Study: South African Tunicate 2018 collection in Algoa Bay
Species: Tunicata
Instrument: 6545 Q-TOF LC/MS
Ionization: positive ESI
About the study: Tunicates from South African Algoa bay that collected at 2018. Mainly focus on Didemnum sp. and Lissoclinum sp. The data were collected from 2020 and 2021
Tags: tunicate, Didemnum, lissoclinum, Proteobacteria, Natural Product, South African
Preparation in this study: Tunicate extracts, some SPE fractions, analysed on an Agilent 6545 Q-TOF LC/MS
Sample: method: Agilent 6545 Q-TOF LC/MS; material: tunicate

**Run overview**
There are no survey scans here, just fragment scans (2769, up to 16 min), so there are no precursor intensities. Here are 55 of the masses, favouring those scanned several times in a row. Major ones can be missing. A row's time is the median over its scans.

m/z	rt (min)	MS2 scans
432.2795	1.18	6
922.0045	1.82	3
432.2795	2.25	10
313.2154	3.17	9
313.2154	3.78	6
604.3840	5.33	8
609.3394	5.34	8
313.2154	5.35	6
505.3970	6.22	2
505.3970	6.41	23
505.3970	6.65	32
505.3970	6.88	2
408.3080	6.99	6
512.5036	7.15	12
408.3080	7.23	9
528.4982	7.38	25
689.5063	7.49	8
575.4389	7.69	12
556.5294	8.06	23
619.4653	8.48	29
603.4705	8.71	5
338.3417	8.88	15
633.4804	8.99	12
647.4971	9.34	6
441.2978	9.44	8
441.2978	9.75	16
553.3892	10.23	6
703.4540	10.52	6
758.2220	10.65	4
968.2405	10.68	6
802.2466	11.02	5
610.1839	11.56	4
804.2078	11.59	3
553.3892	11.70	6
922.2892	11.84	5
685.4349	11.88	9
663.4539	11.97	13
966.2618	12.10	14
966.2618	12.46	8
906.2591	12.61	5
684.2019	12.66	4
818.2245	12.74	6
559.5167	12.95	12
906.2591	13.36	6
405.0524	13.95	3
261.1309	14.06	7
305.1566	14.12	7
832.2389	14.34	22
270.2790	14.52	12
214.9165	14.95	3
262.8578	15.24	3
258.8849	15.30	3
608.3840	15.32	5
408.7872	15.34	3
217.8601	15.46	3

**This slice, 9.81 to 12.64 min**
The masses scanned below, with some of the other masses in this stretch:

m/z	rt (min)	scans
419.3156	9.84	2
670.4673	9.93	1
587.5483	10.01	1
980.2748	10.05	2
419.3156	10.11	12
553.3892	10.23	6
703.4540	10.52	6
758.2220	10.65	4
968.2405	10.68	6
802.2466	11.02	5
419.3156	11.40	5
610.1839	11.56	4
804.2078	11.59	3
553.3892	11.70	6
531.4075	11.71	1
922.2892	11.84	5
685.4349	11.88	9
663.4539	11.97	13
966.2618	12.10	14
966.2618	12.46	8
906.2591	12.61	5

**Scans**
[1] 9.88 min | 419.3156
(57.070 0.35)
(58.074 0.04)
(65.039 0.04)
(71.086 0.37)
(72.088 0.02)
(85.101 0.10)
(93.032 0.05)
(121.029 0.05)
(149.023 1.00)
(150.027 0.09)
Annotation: Putatively Diisononyl phthalate (C26H42O4, [M+H]+): CC(C)CCCCCCOC(=O)c1ccccc1C(=O)OCCCCCCC(C)C Regioisomers cannot be ruled out by MS2. Belongs to Benzenoids / Benzene and substituted derivatives.
Peak formulas, by exact mass:
  57.070 C4H9+
  71.086 C5H11+
  85.101 C6H13+
  121.029 C7H5O2+
  149.023 C8H5O3+

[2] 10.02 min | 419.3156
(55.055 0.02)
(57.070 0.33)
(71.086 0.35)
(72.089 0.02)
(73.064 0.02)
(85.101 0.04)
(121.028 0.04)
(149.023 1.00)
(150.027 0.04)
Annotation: [M+H]+ of Diisononyl phthalate (C26H42O4); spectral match. CC(C)CCCCCCOC(=O)c1ccccc1C(=O)OCCCCCCC(C)C Could also be Maxacalcitol (C=C1C(=CC=C2CCCC3(C)C2CCC3C(C)OCCC(C)(C)O)CC(O)CC1O). Class: Benzenoids / Benzene and substituted derivatives.
Peak formulas, by exact mass:
  57.070 C4H9+
  71.086 C5H11+
  85.101 C6H13+
  121.028 C7H5O2+
  149.023 C8H5O3+

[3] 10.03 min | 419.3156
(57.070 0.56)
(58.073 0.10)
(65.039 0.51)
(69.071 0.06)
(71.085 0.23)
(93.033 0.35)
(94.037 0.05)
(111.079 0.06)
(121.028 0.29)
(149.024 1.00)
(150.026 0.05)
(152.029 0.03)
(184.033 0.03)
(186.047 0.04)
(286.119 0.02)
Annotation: [M+H]+, C26H42O4, CC(C)CCCCCCOC(=O)c1ccccc1C(=O)OCCCCCCC(C)C, Diisononyl phthalate [level 2] Isomers are not excluded. Belongs to Benzene and substituted derivatives.
Peak formulas, by exact mass:
  57.070 C4H9+
  65.039 C5H5+
  71.085 C5H11+
  93.033 C6H5O+
  121.028 C7H5O2+
  149.024 C8H5O3+

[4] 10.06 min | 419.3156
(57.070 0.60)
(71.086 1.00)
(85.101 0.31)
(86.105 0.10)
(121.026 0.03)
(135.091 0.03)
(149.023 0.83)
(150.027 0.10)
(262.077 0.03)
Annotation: Neutral formula C26H42O4 ([M+H]+); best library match Diisononyl phthalate, SMILES CC(C)CCCCCCOC(=O)c1ccccc1C(=O)OCCCCCCC(C)C. The spectrum does not separate it from Maxacalcitol (C=C1C(=CC=C2CCCC3(C)C2CCC3C(C)OCCC(C)(C)O)CC(O)CC1O). Belongs to Benzene and substituted derivatives.
Peak formulas, by exact mass:
  57.070 C4H9+
  71.086 C5H11+
  85.101 C6H13+
  149.023 C8H5O3+

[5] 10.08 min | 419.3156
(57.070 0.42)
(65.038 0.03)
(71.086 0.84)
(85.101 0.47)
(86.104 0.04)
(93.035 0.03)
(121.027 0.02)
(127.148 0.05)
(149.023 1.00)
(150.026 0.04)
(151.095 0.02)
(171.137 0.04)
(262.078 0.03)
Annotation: Best formula C26H42O4 as [M+H]+; not identified further.
Peak formulas, by exact mass:
  57.070 C4H9+
  71.086 C5H11+
  85.101 C6H13+
  127.148 C9H19+
  149.023 C8H5O3+
  171.137 C10H19O2+

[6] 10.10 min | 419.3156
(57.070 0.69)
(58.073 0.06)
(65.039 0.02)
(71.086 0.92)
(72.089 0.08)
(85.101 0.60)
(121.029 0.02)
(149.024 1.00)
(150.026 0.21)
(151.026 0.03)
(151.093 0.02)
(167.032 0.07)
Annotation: Formula only (level 4): ion C26H43O4+; adduct uncertain.
Peak formulas, by exact mass:
  57.070 C4H9+
  71.086 C5H11+
  85.101 C6H13+
  149.024 C8H5O3+

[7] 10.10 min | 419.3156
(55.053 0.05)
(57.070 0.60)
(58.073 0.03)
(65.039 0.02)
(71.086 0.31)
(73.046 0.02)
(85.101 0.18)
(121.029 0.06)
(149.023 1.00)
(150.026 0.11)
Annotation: [M+H]+ of Diisononyl phthalate (C26H42O4); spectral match. CC(C)CCCCCCOC(=O)c1ccccc1C(=O)OCCCCCCC(C)C Ambiguous: Maxacalcitol (C=C1C(=CC=C2CCCC3(C)C2CCC3C(C)OCCC(C)(C)O)CC(O)CC1O) fits too. Compound class: Benzene and substituted derivatives.
Peak formulas, by exact mass:
  57.070 C4H9+
  71.086 C5H11+
  85.101 C6H13+
  149.023 C8H5O3+

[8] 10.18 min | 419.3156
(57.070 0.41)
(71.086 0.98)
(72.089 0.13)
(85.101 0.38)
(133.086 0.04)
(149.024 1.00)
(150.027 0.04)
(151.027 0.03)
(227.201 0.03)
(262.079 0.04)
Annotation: Formula only (level 4): ion C26H43O4+; adduct uncertain.
Peak formulas, by exact mass:
  57.070 C4H9+
  71.086 C5H11+
  85.101 C6H13+
  149.024 C8H5O3+

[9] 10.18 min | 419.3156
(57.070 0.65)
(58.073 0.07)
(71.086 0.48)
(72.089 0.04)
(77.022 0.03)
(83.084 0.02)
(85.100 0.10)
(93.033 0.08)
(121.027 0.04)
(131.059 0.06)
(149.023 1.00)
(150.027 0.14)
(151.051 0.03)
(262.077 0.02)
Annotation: Neutral formula C26H42O4 ([M+H]+); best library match Diisononyl phthalate, SMILES CC(C)CCCCCCOC(=O)c1ccccc1C(=O)OCCCCCCC(C)C. A positional isomer or stereoisomer could give the same spectrum. Compound class: Benzene and substituted derivatives.
Peak formulas, by exact mass:
  57.070 C4H9+
  71.086 C5H11+
  85.100 C6H13+
  93.033 C6H5O+
  149.023 C8H5O3+

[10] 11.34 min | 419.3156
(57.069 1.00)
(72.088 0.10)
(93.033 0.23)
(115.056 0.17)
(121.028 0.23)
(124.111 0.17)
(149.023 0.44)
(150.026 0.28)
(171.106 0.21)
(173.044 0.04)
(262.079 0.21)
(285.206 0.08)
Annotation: C26H43O4+; most likely C26H42O4 as [M+H]+. No structure assigned. Estimated probability 0.94. Likely class: Benzene and substituted derivatives.
Peak formulas, by exact mass:
  57.069 C4H9+
  93.033 C6H5O+
  121.028 C7H5O2+
  149.023 C8H5O3+
  285.206 C16H29O4+

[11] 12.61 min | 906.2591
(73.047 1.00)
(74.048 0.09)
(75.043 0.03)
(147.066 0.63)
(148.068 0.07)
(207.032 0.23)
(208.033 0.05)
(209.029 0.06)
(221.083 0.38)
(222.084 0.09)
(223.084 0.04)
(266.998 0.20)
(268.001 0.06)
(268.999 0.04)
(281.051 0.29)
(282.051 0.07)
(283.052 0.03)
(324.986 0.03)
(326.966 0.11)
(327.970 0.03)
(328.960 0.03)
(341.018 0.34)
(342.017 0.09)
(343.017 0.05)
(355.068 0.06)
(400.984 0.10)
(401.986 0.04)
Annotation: Likely siloxane background ion. Estimated probability 0.95.

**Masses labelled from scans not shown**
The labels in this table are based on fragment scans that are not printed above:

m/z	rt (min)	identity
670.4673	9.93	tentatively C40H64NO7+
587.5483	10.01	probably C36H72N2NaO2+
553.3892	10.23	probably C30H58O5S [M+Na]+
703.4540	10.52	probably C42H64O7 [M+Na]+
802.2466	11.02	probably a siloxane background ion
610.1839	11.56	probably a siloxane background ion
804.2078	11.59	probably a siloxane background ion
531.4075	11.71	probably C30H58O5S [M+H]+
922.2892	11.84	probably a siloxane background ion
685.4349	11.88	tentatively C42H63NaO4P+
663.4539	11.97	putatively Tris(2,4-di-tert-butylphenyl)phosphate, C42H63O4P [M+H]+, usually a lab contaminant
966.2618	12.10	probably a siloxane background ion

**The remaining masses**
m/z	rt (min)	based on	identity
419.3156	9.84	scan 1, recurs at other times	putatively Diisononyl phthalate or an isomer, C26H42O4 [M+H]+, usually a lab contaminant (perhaps background, or a peak's tail)
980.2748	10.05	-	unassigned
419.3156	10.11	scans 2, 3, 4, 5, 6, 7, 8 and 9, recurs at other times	putatively Diisononyl phthalate or an isomer, C26H42O4 [M+H]+, usually a lab contaminant (perhaps background, or a peak's tail)
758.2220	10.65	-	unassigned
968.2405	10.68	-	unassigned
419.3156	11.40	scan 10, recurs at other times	probably C26H42O4 [M+H]+ (perhaps background, or a peak's tail)
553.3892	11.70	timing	probably [M+Na]+ of the molecule that gives 531.4075 (C30H58O5S)
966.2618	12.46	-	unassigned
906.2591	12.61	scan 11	probably a siloxane background ion

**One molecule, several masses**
- At 11.71 min, 2 masses probably come from one molecule, C30H58O5S: 531.4075 [M+H]+ and 553.3892 [M+Na]+.